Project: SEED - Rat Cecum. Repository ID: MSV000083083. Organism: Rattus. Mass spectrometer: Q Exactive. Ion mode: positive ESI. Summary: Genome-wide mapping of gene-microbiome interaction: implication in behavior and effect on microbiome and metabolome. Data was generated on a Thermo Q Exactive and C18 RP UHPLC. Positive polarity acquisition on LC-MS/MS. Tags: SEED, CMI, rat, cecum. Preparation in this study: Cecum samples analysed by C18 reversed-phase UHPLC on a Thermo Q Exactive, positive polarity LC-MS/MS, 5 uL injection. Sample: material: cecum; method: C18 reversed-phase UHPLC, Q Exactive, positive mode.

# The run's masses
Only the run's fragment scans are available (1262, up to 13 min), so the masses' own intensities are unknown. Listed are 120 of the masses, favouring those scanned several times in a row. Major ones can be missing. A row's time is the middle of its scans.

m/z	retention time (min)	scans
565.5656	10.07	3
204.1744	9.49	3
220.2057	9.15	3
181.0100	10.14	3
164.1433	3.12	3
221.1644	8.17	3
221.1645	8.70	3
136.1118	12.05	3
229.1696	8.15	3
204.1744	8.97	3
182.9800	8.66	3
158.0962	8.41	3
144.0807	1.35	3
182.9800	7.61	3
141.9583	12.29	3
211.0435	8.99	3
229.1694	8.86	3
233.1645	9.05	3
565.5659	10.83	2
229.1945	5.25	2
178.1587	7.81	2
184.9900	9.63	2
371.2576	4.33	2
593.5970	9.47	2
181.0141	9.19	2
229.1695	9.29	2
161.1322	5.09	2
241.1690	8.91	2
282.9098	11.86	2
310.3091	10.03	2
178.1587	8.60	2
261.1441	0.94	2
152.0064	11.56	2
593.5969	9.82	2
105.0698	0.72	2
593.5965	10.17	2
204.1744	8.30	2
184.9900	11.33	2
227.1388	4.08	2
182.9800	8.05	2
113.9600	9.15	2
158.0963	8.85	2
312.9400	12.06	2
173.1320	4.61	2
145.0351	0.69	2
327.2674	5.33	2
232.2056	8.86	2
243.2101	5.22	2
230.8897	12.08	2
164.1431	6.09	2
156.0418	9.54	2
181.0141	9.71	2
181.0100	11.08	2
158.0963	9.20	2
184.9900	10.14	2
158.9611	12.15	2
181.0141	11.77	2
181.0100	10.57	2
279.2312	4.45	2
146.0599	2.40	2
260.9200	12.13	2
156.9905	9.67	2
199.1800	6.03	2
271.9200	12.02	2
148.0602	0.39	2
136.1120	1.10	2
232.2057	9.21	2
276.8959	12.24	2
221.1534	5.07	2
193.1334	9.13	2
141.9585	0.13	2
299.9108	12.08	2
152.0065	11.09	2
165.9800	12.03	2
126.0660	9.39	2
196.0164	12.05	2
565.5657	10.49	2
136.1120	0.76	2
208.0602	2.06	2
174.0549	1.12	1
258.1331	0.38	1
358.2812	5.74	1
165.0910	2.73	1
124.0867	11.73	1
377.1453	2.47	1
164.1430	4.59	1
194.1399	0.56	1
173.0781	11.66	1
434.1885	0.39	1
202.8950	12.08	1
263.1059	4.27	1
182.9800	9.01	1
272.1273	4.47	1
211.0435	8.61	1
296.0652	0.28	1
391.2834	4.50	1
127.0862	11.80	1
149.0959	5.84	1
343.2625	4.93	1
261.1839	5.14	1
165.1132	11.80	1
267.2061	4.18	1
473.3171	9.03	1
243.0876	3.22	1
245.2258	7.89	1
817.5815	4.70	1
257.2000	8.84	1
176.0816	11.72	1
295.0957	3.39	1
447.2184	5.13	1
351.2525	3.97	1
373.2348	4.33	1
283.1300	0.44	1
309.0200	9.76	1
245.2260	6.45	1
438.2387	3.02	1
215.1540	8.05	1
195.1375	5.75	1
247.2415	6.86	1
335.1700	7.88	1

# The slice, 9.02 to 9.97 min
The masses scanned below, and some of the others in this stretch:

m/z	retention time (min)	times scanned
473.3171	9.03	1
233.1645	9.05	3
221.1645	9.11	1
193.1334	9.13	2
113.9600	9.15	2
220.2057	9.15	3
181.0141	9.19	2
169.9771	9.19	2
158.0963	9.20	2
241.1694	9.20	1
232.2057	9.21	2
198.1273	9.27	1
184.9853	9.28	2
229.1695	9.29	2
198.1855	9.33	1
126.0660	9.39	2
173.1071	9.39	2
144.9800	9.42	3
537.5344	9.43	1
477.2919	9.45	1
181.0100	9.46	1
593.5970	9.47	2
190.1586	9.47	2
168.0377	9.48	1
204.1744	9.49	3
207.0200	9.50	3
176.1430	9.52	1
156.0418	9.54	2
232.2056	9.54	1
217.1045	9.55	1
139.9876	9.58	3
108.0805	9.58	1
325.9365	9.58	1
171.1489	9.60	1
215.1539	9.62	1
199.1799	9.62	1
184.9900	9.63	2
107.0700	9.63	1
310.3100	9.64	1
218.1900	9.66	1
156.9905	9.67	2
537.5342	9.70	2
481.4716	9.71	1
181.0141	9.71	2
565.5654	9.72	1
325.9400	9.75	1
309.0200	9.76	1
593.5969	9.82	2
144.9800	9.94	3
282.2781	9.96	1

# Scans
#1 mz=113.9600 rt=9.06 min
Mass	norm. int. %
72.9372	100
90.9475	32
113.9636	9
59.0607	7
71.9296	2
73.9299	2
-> Likely inorganic or metal-containing ion. Estimated probability 0.80.

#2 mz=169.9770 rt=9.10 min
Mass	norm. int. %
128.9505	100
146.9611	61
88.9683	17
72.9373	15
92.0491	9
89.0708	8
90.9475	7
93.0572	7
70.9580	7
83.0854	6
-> Likely inorganic or metal-containing ion. Estimated probability 0.80.

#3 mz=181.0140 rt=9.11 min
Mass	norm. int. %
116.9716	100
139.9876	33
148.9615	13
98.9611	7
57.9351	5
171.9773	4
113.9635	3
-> Likely inorganic or metal-containing ion. Estimated probability 0.80.

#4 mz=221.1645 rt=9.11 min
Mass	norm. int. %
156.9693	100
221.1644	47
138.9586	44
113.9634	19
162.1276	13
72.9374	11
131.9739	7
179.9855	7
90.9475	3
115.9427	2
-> Likely inorganic or metal-containing ion. Estimated probability 0.80.

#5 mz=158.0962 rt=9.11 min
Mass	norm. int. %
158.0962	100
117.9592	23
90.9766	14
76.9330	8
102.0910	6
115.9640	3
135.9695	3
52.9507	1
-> Likely inorganic or metal-containing ion. A better scan would help confirm this. Estimated probability 0.78.

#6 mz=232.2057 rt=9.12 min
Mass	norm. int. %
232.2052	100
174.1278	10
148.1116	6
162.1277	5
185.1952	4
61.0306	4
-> C16H26N+; most likely C16H25N as [M+H]+. No structure assigned. Estimated probability 0.74.
Annotated peaks:
232.2052 = C16H26N+ (precursor)
174.1278 = C12H16N+
162.1277 = C11H16N+
148.1116 = C10H14N+
Structure candidates for C16H25N [M+H]+, most likely first:
0.12 N-[2,6-di(propan-2-yl)phenyl]-2-methylpropan-1-imine, CC(C)C=Nc1c(C(C)C)cccc1C(C)C
0.04 CC1=CC2C(C(C)C)CCC(C)(C#N)C2CC1
0.84 something else

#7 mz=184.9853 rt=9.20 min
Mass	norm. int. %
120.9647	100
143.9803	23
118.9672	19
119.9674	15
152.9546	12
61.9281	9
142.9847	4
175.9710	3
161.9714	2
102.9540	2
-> Likely inorganic or metal-containing ion. Estimated probability 0.80.

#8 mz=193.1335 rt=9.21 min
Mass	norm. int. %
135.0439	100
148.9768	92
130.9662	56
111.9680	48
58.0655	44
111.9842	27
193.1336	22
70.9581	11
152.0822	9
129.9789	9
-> Tentative composition C11H17N2O+. A better scan would help confirm this. Some main peaks are unassigned, so the spectrum may be mixed.

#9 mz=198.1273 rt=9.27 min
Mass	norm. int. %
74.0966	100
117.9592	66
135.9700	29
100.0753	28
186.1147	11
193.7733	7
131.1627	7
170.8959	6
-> Tentative composition C14H16N+. A better scan would help confirm this. Some main peaks are unassigned, so the spectrum may be mixed.

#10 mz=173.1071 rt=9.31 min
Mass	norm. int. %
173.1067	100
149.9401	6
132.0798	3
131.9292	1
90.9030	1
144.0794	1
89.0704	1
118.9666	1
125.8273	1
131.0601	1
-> Likely inorganic or metal-containing ion. Estimated probability 0.80.

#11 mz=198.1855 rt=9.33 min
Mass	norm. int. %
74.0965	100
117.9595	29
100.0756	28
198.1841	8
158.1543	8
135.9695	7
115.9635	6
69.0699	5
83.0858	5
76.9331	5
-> C12H24NO+; most likely C12H23NO as [M+H]+. No structure assigned. Estimated probability 0.72.
Annotated peaks:
198.1841 = C12H24NO+ (precursor)
158.1543 = C9H20NO+
100.0756 = C5H10NO+
83.0858 = C6H11+
74.0965 = C4H12N+
69.0699 = C5H9+

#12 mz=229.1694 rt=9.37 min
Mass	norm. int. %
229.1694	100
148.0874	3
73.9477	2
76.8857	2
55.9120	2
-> Tentative composition C15H21N2+. A better scan would help confirm this.

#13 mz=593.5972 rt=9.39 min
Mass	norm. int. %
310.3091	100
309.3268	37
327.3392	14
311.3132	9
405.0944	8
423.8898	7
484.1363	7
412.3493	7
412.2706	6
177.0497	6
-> C38H77N2O2+; most likely C38H76N2O2 as [M+H]+. No structure assigned. A better scan would help confirm this. Estimated probability 0.73.
Annotated peaks:
310.3091 = C20H40NO+
309.3268 = C20H41N2+
Structure candidates for C38H76N2O2 [M+H]+, most likely first:
0.46 CCCCCCCCCCCCCCCCCC(=O)NCCNC(=O)CCCCCCCCCCCCCCCCC
0.23 CC(C)CCCCCCCCCCCCCCC(=O)NCCNC(=O)CCCCCCCCCCCCCCC(C)C
0.31 something else

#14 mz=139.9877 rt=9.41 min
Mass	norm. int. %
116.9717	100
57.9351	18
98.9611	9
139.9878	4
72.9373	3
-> Likely inorganic or metal-containing ion. Estimated probability 0.80.

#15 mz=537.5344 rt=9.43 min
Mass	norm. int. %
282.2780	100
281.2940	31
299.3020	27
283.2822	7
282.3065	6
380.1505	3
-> [M+H]+ of C34H68N2O2; a weak lead is N-[2-(hexadecanoylamino)ethyl]hexadecanamide, CCCCCCCCCCCCCCCC(=O)NCCNC(=O)CCCCCCCCCCCCCCC or something close to it. Estimated probability 0.68. Likely class: Fatty Acyls.
Annotated peaks:
282.2780 = C18H36NO+
281.2940 = C18H37N2+

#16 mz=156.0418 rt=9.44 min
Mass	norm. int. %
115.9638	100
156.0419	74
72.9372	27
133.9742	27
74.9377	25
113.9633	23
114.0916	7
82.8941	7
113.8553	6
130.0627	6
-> Likely inorganic or metal-containing ion. Estimated probability 0.80.

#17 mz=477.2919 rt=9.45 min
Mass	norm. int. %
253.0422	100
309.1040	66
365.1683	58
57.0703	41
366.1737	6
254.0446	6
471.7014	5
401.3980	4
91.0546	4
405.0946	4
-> Tentative composition C28H43FO3P+. Estimated probability 0.62.
Annotated peaks:
365.1683 = C20H27FO3P+
309.1040 = C16H19FO3P+
253.0422 = C12H11FO3P+
57.0703 = C4H9+
Structure candidates for C28H42FO3P [M+H]+, most likely first:
0.49 CC(C)(C)c1ccc(OP(=O)(F)Oc2ccc(C(C)(C)C)cc2C(C)(C)C)c(C(C)(C)C)c1
0.51 something else

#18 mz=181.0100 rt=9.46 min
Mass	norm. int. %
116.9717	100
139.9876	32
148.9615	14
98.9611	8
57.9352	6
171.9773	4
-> Likely inorganic or metal-containing ion. Estimated probability 0.80.

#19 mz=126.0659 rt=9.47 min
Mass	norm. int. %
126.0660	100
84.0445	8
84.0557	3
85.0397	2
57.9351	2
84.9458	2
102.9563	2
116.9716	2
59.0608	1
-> C5H8N3O+; most likely C5H7N3O as [M+H]+. No structure assigned. Estimated probability 0.99.
Annotated peaks:
126.0660 = C5H8N3O+ (precursor)
85.0397 = C3H5N2O+
84.0557 = C3H6N3+
84.0445 = C4H6NO+
59.0608 = C2H7N2+
Structure candidates for C5H7N3O [M+H]+, most likely first:
0.48 2-amino-4-hydroxy-6-methylpyrimidine, Cc1cc(O)nc(N)n1
0.52 something else

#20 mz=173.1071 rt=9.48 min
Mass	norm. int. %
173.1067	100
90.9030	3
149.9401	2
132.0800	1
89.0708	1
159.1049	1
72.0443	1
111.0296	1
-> Composition C11H13N2+; not identified further. A better scan would help confirm this.

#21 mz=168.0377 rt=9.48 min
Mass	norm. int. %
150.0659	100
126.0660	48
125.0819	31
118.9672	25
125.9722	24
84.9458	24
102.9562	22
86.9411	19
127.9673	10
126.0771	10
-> Likely inorganic or metal-containing ion. A better scan would help confirm this. Estimated probability 0.78.

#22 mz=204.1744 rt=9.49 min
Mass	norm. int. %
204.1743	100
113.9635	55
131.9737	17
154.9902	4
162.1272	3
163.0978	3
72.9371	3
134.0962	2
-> Tentative composition C14H22N+. A better scan would help confirm this.

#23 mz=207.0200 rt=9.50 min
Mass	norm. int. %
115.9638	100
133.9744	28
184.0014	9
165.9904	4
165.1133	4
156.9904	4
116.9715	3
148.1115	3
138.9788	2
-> Likely inorganic or metal-containing ion. A better scan would help confirm this. Estimated probability 0.78.

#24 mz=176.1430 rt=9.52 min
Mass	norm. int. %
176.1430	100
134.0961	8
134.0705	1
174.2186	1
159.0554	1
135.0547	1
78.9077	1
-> Composition C12H18N+; not identified further. Estimated probability 0.95.
Annotated peaks:
176.1430 = C12H18N+ (precursor)
134.0961 = C9H12N+

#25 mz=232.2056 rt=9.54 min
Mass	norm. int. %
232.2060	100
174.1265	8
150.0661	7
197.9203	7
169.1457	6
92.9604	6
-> Tentative composition C16H26N+. A better scan would help confirm this.

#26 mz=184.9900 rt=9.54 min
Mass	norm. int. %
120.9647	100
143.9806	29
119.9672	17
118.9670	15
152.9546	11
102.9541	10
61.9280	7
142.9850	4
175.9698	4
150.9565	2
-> Likely inorganic or metal-containing ion. Estimated probability 0.80.

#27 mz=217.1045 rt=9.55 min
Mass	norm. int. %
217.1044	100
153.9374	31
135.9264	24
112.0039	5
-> Likely inorganic or metal-containing ion. A better scan would help confirm this. Estimated probability 0.78.

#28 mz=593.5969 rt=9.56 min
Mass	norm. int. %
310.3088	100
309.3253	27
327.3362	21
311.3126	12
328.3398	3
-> Likely CCCCCCCCCCCCCCCCCC(=O)NCCNC(=O)CCCCCCCCCCCCCCCCC or a close isomer (C38H76N2O2, [M+H]+). Estimated probability 0.75. Likely class: Fatty Acyls.
Annotated peaks:
327.3362 = C20H43N2O+
310.3088 = C20H40NO+
309.3253 = C20H41N2+

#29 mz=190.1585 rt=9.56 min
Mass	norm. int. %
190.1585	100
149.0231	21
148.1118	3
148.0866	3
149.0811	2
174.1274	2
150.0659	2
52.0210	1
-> Composition C13H20N+; not identified further.

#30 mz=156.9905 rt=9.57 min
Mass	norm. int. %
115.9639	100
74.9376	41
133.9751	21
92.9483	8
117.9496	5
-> Likely inorganic or metal-containing ion. Estimated probability 0.80.

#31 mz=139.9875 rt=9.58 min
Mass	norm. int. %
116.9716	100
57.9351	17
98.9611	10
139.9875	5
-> Likely inorganic or metal-containing ion. Estimated probability 0.80.

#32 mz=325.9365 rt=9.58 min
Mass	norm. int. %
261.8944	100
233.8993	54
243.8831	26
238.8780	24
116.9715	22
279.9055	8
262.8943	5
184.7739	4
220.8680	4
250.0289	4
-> Likely inorganic or metal-containing ion. Estimated probability 0.80.

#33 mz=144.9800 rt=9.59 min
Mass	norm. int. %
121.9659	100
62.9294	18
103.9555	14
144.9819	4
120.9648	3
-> Likely inorganic or metal-containing ion. A better scan would help confirm this. Estimated probability 0.76.

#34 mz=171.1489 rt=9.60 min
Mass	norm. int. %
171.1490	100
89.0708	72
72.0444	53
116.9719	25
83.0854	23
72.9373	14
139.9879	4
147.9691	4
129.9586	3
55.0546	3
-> [M+H]+ of C9H18N2O; best candidate, uncertain: 3-Cyclohexyl-1,1-dimethylurea, CN(C)C(=O)NC1CCCCC1. Estimated probability 0.59.
Annotated peaks:
171.1490 = C9H19N2O+ (precursor)
89.0708 = C3H9N2O+
83.0854 = C6H11+
72.0444 = C3H6NO+
55.0546 = C4H7+
Structure candidates for C9H18N2O [M+H]+, most likely first:
0.59 3-Cyclohexyl-1,1-dimethylurea, CN(C)C(=O)NC1CCCCC1
0.41 something else

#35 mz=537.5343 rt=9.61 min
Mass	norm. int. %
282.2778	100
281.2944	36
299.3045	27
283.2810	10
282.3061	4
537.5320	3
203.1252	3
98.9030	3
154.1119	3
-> [M+H]+ of C34H68N2O2; a weak lead is N-[2-(hexadecanoylamino)ethyl]hexadecanamide, CCCCCCCCCCCCCCCC(=O)NCCNC(=O)CCCCCCCCCCCCCCC or something close to it. Estimated probability 0.68.
Annotated peaks:
537.5320 = C34H69N2O2+ (precursor)
299.3045 = C18H39N2O+
282.2778 = C18H36NO+
281.2944 = C18H37N2+

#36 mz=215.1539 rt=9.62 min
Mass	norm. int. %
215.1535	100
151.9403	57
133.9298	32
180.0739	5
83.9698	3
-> Tentative composition C14H19N2+. Another ion of the same compound would help confirm this.

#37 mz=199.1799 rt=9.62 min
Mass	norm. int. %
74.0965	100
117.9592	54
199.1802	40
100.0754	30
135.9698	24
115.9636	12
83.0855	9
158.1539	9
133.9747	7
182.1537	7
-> C11H23N2O+; most likely C11H22N2O as [M+H]+. No structure assigned. Estimated probability 0.76.
Annotated peaks:
199.1802 = C11H23N2O+ (precursor)
182.1537 = C11H20NO+
158.1539 = C9H20NO+
100.0754 = C5H10NO+
83.0855 = C6H11+
74.0965 = C4H12N+
Structure candidates for C11H22N2O [M+H]+, most likely first:
0.49 3-cyclohexyl-1,1-diethylurea, CCN(CC)C(=O)NC1CCCCC1
0.51 something else

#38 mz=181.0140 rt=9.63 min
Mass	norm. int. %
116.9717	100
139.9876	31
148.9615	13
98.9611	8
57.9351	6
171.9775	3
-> Likely inorganic or metal-containing ion. Estimated probability 0.80.

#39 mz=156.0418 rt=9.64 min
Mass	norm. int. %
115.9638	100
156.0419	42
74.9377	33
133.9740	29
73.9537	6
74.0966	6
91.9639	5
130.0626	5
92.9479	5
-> Likely inorganic or metal-containing ion. Estimated probability 0.80.

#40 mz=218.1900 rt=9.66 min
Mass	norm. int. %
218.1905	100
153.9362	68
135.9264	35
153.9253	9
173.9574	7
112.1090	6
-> Tentative composition C15H24N+. A better scan would help confirm this. Some main peaks are unassigned, so the spectrum may be mixed.

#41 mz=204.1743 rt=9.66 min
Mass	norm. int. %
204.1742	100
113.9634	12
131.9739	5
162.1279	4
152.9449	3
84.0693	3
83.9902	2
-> Tentative composition C14H22N+. A better scan would help confirm this.

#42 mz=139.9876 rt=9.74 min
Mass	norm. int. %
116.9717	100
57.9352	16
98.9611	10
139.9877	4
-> Likely inorganic or metal-containing ion. Estimated probability 0.80.

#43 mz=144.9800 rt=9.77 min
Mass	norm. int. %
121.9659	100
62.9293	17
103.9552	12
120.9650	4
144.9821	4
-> Likely inorganic or metal-containing ion. A better scan would help confirm this. Estimated probability 0.75.

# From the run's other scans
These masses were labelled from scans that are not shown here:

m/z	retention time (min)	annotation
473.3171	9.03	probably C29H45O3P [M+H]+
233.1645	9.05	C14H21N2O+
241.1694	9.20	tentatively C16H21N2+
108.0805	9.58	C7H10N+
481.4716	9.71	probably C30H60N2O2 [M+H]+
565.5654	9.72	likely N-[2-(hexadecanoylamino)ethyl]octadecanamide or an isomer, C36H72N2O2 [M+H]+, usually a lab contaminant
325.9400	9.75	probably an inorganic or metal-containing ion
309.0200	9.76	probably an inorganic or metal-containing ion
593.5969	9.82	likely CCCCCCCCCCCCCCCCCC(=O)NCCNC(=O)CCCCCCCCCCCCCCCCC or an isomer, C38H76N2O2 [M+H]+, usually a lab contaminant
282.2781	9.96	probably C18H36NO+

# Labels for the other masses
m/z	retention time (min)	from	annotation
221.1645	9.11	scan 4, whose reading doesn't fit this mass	unknown
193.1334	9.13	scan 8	tentatively C11H17N2O+ (the spectrum may be mixed)
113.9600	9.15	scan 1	probably an inorganic or metal-containing ion
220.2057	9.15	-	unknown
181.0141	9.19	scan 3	probably an inorganic or metal-containing ion
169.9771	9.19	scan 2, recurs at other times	probably an inorganic or metal-containing ion (perhaps background, or a peak's tail)
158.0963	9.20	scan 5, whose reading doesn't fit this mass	unknown
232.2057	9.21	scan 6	probably C16H25N [M+H]+
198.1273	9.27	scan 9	tentatively C14H16N+ (the spectrum may be mixed)
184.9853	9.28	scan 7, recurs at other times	probably an inorganic or metal-containing ion (perhaps background, or a peak's tail)
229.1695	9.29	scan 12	tentatively C15H21N2+
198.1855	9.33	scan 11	probably C12H23NO [M+H]+
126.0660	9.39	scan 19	probably C5H7N3O [M+H]+
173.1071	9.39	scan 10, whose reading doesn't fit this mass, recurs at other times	unknown (perhaps background, or a peak's tail)
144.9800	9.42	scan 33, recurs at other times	probably an inorganic or metal-containing ion (perhaps background, or a peak's tail)
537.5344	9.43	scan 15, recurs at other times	tentatively N-[2-(hexadecanoylamino)ethyl]hexadecanamide or an isomer, C34H68N2O2 [M+H]+, usually a lab contaminant (perhaps background, or a peak's tail)
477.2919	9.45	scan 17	tentatively C28H43FO3P+
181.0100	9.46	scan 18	probably an inorganic or metal-containing ion
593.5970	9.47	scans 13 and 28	likely CCCCCCCCCCCCCCCCCC(=O)NCCNC(=O)CCCCCCCCCCCCCCCCC or an isomer, C38H76N2O2 [M+H]+, usually a lab contaminant
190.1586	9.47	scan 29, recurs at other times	probably C13H20N+ (perhaps background, or a peak's tail)
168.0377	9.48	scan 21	probably an inorganic or metal-containing ion
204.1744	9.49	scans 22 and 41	tentatively C14H22N+
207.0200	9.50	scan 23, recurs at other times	probably an inorganic or metal-containing ion (perhaps background, or a peak's tail)
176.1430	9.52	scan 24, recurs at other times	C12H18N+ (perhaps background, or a peak's tail)
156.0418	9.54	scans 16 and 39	probably an inorganic or metal-containing ion
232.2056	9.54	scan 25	tentatively C16H26N+
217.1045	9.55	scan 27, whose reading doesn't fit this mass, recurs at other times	unknown (perhaps background, or a peak's tail)
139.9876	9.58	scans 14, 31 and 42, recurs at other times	probably an inorganic or metal-containing ion (perhaps background, or a peak's tail)
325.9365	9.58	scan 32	probably an inorganic or metal-containing ion
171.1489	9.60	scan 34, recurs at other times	tentatively 3-Cyclohexyl-1,1-dimethylurea, C9H18N2O [M+H]+ (perhaps background, or a peak's tail)
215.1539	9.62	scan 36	tentatively C14H19N2+
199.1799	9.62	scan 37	probably C11H22N2O [M+H]+
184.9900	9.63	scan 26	probably an inorganic or metal-containing ion
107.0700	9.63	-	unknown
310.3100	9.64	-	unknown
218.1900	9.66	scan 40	tentatively C15H24N+ (the spectrum may be mixed)
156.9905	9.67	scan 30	probably an inorganic or metal-containing ion
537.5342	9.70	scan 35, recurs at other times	tentatively N-[2-(hexadecanoylamino)ethyl]hexadecanamide or an isomer, C34H68N2O2 [M+H]+, usually a lab contaminant (perhaps background, or a peak's tail)
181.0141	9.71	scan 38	probably an inorganic or metal-containing ion
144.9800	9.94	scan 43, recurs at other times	probably an inorganic or metal-containing ion (perhaps background, or a peak's tail)